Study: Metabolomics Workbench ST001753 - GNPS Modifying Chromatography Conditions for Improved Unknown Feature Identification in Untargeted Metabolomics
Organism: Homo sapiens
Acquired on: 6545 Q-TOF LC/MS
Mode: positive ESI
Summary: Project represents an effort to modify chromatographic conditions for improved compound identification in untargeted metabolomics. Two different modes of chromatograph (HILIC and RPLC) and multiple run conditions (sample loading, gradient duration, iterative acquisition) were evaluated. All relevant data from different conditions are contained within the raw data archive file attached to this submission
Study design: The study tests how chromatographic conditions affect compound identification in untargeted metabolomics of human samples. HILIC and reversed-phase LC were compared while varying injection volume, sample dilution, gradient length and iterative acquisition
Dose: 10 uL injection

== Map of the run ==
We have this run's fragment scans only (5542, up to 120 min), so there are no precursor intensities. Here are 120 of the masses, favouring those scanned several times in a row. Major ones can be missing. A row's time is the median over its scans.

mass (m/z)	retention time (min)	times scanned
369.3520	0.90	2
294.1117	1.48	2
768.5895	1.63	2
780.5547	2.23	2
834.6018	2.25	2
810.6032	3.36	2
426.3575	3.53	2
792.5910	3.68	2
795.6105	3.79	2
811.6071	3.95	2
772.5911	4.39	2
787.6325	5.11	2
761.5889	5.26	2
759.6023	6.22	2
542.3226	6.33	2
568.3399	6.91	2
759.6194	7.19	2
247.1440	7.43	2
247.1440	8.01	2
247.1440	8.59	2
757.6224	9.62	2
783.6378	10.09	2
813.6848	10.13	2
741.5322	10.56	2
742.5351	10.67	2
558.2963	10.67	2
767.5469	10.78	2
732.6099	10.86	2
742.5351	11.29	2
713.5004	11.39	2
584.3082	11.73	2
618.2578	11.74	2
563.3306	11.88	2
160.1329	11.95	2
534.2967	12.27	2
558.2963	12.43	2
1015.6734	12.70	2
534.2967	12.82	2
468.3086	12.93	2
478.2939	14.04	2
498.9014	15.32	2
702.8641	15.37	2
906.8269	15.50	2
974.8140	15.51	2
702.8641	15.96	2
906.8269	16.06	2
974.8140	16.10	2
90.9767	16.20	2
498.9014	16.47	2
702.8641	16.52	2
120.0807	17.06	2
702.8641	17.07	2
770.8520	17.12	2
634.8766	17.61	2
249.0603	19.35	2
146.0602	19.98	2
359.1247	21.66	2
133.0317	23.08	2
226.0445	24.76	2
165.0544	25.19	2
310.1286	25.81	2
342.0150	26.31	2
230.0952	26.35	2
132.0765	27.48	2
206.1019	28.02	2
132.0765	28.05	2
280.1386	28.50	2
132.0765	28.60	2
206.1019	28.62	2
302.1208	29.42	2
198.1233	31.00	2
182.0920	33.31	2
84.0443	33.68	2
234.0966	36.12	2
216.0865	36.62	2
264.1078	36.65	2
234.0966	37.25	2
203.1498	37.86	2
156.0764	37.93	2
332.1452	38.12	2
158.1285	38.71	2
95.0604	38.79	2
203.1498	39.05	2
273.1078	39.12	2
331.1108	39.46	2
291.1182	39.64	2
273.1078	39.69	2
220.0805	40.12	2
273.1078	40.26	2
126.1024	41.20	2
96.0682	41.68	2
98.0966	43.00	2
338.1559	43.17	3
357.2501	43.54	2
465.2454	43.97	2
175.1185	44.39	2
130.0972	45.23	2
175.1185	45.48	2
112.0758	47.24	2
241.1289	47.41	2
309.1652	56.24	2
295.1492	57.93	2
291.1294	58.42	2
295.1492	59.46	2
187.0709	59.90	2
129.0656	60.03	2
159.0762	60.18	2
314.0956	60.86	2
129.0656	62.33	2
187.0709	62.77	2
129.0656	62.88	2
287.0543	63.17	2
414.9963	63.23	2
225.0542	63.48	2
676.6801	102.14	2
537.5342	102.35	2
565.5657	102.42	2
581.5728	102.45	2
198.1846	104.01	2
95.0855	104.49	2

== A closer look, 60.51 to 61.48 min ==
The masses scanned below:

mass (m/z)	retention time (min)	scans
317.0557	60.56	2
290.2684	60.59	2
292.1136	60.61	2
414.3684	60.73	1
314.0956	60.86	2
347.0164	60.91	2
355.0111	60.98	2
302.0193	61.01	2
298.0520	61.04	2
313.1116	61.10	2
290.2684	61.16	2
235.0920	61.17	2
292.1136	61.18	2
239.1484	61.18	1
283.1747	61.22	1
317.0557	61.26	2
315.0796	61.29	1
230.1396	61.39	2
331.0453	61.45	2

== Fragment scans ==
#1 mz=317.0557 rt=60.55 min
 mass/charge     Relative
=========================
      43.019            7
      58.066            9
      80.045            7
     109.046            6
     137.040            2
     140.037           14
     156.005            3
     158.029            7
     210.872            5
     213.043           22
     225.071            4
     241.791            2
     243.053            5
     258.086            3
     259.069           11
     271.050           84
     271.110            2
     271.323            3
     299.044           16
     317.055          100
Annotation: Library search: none. Formula: undetermined. Precursor loses H2O to 299.044, CH2O2 to 271.050. Small ions: 58.066 C3H8N+, 43.019 C2H3O+.

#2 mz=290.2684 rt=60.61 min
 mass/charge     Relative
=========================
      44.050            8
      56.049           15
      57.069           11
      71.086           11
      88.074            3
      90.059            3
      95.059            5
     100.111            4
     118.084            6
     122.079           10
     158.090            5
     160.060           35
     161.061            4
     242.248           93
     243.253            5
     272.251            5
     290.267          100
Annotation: Tentative composition C16H36NO3+.
Annotated peaks: 44.050 C2H6N+; 56.049 C3H6N+; 57.069 C4H9+; 71.086 C5H11+; 242.248 C15H32NO+; 290.267 C16H36NO3+ (precursor)

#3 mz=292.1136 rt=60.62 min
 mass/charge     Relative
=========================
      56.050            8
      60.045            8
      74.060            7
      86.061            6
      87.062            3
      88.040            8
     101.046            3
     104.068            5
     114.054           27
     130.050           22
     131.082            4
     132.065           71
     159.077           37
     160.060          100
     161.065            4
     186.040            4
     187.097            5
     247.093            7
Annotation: Tentatively NC(=O)CN(CCN(CC(=O)O)CC(=O)O)CC(=O)O (C10H17N3O7, [M+H]+). Class: Carboxylic acids and derivatives.
Possible structures for C10H17N3O7 [M+H]+ (probability): NC(=O)CN(CCN(CC(=O)O)CC(=O)O)CC(=O)O: 68%; something else: 32%
Annotated peaks: 56.050 C3H6N+; 60.045 C2H6NO+; 74.060 C3H8NO+; 86.061 C4H8NO+; 88.040 C3H6NO2+; 114.054 C5H8NO2+; 130.050 C5H8NO3+; 131.082 C5H11N2O2+; 132.065 C5H10NO3+; 159.077 C6H11N2O3+; 160.060 C6H10NO4+; 186.040 C7H8NO5+; 187.097 C9H15O4+; 247.093 C9H15N2O6+

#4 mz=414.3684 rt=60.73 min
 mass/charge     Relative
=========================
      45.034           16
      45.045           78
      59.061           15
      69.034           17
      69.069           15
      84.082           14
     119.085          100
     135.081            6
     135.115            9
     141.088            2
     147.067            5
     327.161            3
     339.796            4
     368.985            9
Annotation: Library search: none. Ranked ion formulas (unconfirmed): C23H48N3O3+, score 0.69. If right, neutral C23H47N3O3, [M+H]+. Under C23H48N3O3+: peaks explained: 135.081 C9H11O+, 119.085 C9H11+, 84.082 C5H10N+, 69.069 C5H9+, 69.034 C4H5O+, 59.061 C2H7N2+, 45.034 C2H5O+.

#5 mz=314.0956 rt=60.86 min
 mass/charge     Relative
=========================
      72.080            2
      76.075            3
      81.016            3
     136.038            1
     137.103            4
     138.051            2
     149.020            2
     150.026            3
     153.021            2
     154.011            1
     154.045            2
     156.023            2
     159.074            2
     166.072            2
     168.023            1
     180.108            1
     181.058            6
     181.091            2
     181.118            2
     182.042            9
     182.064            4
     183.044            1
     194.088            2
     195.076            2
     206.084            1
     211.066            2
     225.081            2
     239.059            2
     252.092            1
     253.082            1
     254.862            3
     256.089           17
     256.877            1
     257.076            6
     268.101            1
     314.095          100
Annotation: Tentatively NC(=O)CN(CCN(CC(=O)O)CC(=O)O)CC(=O)O (C10H17N3O7, [M+Na]+). Class: Carboxylic acids and derivatives.
Possible structures for C10H17N3O7 [M+Na]+ (probability): NC(=O)CN(CCN(CC(=O)O)CC(=O)O)CC(=O)O: 66%; O=C(O)CNC(=O)CNCCN(CC(=O)O)CC(=O)O (in silico): 3%; something else: 31%
Annotated peaks: 72.080 C4H10N+; 76.075 C3H10NO+; 136.038 C5H7NNaO2+; 154.011 C4H5NNaO4+; 159.074 C4H12N2NaO3+; 166.072 C5H12NO5+; 181.058 C6H10N2NaO3+; 182.042 C6H9NNaO4+; 195.076 C9H11N2O3+; 256.089 C8H15N3NaO5+; 314.095 C10H17N3NaO7+ (precursor)

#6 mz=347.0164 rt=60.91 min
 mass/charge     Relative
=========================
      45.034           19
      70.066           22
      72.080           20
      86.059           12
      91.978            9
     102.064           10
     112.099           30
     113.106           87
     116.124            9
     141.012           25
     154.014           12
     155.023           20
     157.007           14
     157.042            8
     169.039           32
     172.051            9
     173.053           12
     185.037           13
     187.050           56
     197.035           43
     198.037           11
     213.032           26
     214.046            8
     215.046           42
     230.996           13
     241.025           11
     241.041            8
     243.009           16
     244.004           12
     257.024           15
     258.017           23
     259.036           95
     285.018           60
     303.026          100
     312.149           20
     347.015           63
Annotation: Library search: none. Formula: undetermined. Precursor loses CO2 to 303.026. Small ions: 154.014 C6H4NO4+, 113.106 C6H13N2+, 86.059 C4H8NO+, 72.080 C4H10N+, 70.066 C4H8N+, 45.034 C2H5O+. Often a marker: 70.066 (proline immonium); isomers are possible.

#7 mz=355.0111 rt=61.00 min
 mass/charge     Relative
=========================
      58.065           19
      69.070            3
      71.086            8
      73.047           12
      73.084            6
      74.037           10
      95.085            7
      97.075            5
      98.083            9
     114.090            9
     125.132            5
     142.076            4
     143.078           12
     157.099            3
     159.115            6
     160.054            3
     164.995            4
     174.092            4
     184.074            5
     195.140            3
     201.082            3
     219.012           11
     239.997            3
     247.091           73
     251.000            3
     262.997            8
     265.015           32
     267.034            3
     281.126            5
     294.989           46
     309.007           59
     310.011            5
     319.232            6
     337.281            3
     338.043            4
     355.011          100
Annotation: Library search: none. Ranked ion formulas (unconfirmed): C14H16BrN2O2S+, score 0.45. Precursor loses CH2O2 to 309.007, C2H4O2 to 294.989. Small ions: 125.132 C9H17+, 71.086 C5H11+, 58.065 C3H8N+.

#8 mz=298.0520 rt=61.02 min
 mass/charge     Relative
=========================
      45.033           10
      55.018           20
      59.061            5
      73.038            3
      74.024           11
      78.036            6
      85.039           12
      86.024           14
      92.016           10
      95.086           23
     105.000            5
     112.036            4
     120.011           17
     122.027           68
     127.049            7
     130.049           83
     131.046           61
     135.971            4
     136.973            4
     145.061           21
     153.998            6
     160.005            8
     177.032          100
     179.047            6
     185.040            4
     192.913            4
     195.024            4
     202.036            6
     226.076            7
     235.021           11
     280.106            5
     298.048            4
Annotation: [M+H]+ of C8H15N3O5S2; probably Cystinylglycine, NC(CSSCC(N)C(=O)NCC(=O)O)C(=O)O or a near isomer.
Annotated peaks: 45.033 C2H5O+; 55.018 C3H3O+; 59.061 C2H7N2+; 74.024 C2H4NO2+; 78.036 C2H8NS+; 85.039 C3H5N2O+; 86.024 C3H4NO2+; 92.016 C2H6NOS+; 95.086 C7H11+; 105.000 C3H5O2S+; 120.011 C3H6NO2S+; 122.027 C3H8NO2S+; 130.049 C5H8NO3+; 131.046 C4H7N2O3+; 136.973 C3H5O2S2+; 145.061 C5H9N2O3+; 153.998 C3H8NO2S2+; 160.005 C5H6NO3S+; 177.032 C5H9N2O3S+; 185.040 C4H13N2O2S2+; 195.024 C5H11N2O2S2+; 226.076 C7H16NO5S+; 235.021 C7H11N2O3S2+

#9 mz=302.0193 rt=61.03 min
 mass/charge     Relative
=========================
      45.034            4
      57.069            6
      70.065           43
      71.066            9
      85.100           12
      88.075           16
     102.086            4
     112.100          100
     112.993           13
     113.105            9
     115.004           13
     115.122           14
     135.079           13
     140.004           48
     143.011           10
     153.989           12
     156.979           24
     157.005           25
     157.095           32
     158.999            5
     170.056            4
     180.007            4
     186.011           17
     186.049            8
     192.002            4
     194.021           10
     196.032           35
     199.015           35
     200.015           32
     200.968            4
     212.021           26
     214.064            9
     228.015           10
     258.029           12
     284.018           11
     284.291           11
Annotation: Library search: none. Formula: undetermined. Precursor loses CO2 to 258.029. Small ions: 88.075 C4H10NO+, 70.065 C4H8N+, 57.069 C4H9+. Often a marker: 70.065 (proline immonium); isomers are possible.

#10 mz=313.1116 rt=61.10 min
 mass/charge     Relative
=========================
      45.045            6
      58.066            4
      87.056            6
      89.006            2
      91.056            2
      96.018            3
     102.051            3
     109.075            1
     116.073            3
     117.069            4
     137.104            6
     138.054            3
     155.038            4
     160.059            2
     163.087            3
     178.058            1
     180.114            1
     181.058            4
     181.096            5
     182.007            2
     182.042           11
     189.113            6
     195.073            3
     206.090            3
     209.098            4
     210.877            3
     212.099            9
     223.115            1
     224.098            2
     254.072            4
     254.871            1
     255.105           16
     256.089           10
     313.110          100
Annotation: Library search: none. Formula: undetermined. Small ions: 96.018 C3H2N3O+, 87.056 C3H7N2O+, 58.066 C3H8N+.

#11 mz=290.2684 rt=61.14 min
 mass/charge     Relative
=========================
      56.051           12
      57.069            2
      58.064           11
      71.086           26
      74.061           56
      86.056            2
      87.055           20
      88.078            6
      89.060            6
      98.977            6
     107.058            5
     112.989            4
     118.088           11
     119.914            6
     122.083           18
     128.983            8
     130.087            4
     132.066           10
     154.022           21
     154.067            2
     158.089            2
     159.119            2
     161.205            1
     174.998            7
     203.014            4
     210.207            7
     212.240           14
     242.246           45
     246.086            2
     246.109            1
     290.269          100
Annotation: Likely formula C16H35NO3 ([M+H]+, ion C16H36NO3+).
Annotated peaks: 56.051 C3H6N+; 58.064 C3H8N+; 71.086 C5H11+; 74.061 C3H8NO+; 130.087 C6H12NO2+; 242.246 C15H32NO+; 290.269 C16H36NO3+ (precursor)

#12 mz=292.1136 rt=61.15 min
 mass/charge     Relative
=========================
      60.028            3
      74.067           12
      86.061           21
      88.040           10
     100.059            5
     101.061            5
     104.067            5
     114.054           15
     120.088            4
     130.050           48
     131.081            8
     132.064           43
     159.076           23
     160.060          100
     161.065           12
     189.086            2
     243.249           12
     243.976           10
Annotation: Tentatively NC(=O)CN(CCN(CC(=O)O)CC(=O)O)CC(=O)O (C10H17N3O7, [M+H]+). Class: Carboxylic acids and derivatives.
Possible structures for C10H17N3O7 [M+H]+ (probability): NC(=O)CN(CCN(CC(=O)O)CC(=O)O)CC(=O)O: 64%; something else: 36%
Annotated peaks: 86.061 C4H8NO+; 88.040 C3H6NO2+; 101.061 C5H9O2+; 114.054 C5H8NO2+; 130.050 C5H8NO3+; 131.081 C5H11N2O2+; 132.064 C5H10NO3+; 159.076 C6H11N2O3+; 160.060 C6H10NO4+

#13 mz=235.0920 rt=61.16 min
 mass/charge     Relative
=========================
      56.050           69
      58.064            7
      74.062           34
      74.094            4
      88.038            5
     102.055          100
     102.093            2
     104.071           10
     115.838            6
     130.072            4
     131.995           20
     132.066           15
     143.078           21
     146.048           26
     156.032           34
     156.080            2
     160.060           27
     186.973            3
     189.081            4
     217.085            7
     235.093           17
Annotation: Tentatively Ethylenediaminetriacetic acid, O=C(O)CNCCN(CC(=O)O)CC(=O)O (C8H14N2O6, [M+H]+). Class: Carboxylic acids and derivatives.
Possible structures for C8H14N2O6 [M+H]+ (probability): Ethylenediaminetriacetic acid, O=C(O)CNCCN(CC(=O)O)CC(=O)O: 66%; something else: 34%
Annotated peaks: 56.050 C3H6N+; 58.064 C3H8N+; 88.038 C3H6NO2+; 102.055 C4H8NO2+; 104.071 C4H10NO2+; 132.066 C5H10NO3+; 160.060 C6H10NO4+; 235.093 C8H15N2O6+ (precursor)

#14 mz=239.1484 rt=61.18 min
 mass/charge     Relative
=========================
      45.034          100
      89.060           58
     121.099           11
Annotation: Likely pentaethylene glycol, OCCOCCOCCOCCOCCO (C10H22O6, [M+H]+). Class: Organooxygen compounds.
Possible structures for C10H22O6 [M+H]+ (probability): pentaethylene glycol, OCCOCCOCCOCCOCCO: 82%; something else: 18%
Annotated peaks: 45.034 C2H5O+; 89.060 C4H9O2+ (*CCOCCO)

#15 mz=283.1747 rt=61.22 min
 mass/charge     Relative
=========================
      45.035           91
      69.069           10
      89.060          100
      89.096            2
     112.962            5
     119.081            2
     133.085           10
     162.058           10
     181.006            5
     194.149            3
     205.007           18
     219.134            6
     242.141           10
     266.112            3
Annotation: Tentatively Hexaethylene glycol, OCCOCCOCCOCCOCCOCCO (C12H26O7, [M+H]+). Class: Organooxygen compounds.
Possible structures for C12H26O7 [M+H]+ (probability): Hexaethylene glycol, OCCOCCOCCOCCOCCOCCO: 66%; something else: 34%
Annotated peaks: 45.035 C2H5O+; 69.069 C5H9+; 89.060 C4H9O2+; 133.085 C6H13O3+

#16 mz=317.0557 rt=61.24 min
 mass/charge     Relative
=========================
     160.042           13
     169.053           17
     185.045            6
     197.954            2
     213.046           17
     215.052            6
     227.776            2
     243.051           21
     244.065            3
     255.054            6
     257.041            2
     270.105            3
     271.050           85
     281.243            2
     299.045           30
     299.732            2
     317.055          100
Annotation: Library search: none. Ranked ion formulas (unconfirmed): C10H13N4O6S+, score 0.17. Precursor loses H2O to 299.045, CH2O2 to 271.050.

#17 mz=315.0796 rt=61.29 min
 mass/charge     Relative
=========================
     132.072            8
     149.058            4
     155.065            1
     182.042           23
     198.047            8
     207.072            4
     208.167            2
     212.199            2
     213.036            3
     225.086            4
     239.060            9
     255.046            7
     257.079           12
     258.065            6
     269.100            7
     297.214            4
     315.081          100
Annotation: Likely EDTA, O=C(O)CN(CCN(CC(=O)O)CC(=O)O)CC(=O)O (C10H16N2O8, [M+Na]+). Class: Carboxylic acids and derivatives.
Possible structures for C10H16N2O8 [M+Na]+ (probability): EDTA, O=C(O)CN(CCN(CC(=O)O)CC(=O)O)CC(=O)O: 71%; something else: 29%
Annotated peaks: 149.058 C7H10NaO2+; 182.042 C6H9NNaO4+; 255.046 C9H12NaO7+; 257.079 C10H13N2O6+; 315.081 C10H16N2NaO8+ (precursor)

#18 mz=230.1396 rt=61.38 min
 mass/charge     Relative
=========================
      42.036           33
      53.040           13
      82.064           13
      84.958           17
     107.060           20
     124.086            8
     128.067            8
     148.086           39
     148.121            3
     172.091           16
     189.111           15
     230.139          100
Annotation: The ion is C12H16N5+. Class: Diazines. This scan alone may not settle the call.
Annotated peaks: 53.040 C4H5+; 82.064 C5H8N+; 107.060 C6H7N2+; 124.086 C6H10N3+; 148.086 C8H10N3+; 230.139 C12H16N5+ (precursor)

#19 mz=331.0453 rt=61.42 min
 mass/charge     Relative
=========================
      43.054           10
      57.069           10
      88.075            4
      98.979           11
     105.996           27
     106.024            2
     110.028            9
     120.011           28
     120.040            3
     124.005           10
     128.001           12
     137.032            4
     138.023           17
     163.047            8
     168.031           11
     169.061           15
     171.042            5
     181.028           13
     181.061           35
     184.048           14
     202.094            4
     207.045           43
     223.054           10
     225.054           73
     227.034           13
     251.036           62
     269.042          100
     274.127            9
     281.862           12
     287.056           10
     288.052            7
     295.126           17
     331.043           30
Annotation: Tentative composition C16H11O8+. This scan alone may not settle the call.
Possible structures for C16H10O8 [M+H]+ (probability): 2-(2,6-dicarboxyphenyl)benzene-1,3-dicarboxylic acid, O=C(O)c1cccc(C(=O)O)c1-c1c(C(=O)O)cccc1C(=O)O: 14%; 2-(2,5-dicarboxyphenyl)benzene-1,3-dicarboxylic acid, O=C(O)c1ccc(C(=O)O)c(-c2c(C(=O)O)cccc2C(=O)O)c1: 5%; 5-phenylbenzene-1,2,3,4-tetracarboxylic acid, O=C(O)c1cc(-c2ccccc2)c(C(=O)O)c(C(=O)O)c1C(=O)O: 4%; something else: 77%
Annotated peaks: 225.054 C14H9O3+; 227.034 C13H7O4+; 269.042 C15H9O5+; 287.056 C15H11O6+; 331.043 C16H11O8+ (precursor)

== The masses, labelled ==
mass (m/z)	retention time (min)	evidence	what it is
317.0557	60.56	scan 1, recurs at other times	not assigned (perhaps background, or a peak's tail)
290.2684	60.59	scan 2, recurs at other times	tentatively C16H36NO3+ (perhaps background, or a peak's tail)
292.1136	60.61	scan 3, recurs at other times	tentatively NC(=O)CN(CCN(CC(=O)O)CC(=O)O)CC(=O)O, C10H17N3O7 [M+H]+, usually a lab contaminant (perhaps background, or a peak's tail)
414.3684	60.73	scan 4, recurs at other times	not assigned (perhaps background, or a peak's tail)
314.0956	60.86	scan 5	tentatively NC(=O)CN(CCN(CC(=O)O)CC(=O)O)CC(=O)O, C10H17N3O7 [M+Na]+, usually a lab contaminant
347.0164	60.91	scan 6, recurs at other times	not assigned (perhaps background, or a peak's tail)
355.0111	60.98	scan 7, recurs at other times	not assigned (perhaps background, or a peak's tail)
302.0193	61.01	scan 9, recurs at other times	not assigned (perhaps background, or a peak's tail)
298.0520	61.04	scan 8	likely Cystinylglycine or an isomer, C8H15N3O5S2 [M+H]+
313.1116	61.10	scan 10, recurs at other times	not assigned (perhaps background, or a peak's tail)
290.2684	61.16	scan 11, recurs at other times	probably C16H35NO3 [M+H]+ (perhaps background, or a peak's tail)
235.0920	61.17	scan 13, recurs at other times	tentatively Ethylenediaminetriacetic acid, C8H14N2O6 [M+H]+ (perhaps background, or a peak's tail)
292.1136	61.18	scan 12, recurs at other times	tentatively NC(=O)CN(CCN(CC(=O)O)CC(=O)O)CC(=O)O, C10H17N3O7 [M+H]+, usually a lab contaminant (perhaps background, or a peak's tail)
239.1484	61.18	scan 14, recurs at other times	likely pentaethylene glycol, C10H22O6 [M+H]+, usually a lab contaminant (perhaps background, or a peak's tail)
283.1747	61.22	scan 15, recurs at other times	tentatively Hexaethylene glycol, C12H26O7 [M+H]+, usually a lab contaminant (perhaps background, or a peak's tail)
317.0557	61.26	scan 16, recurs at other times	not assigned (perhaps background, or a peak's tail)
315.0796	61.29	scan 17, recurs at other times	likely EDTA, C10H16N2O8 [M+Na]+, usually a lab contaminant (perhaps background, or a peak's tail)
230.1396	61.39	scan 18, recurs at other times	probably C12H16N5+ (perhaps background, or a peak's tail)
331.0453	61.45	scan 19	tentatively C16H11O8+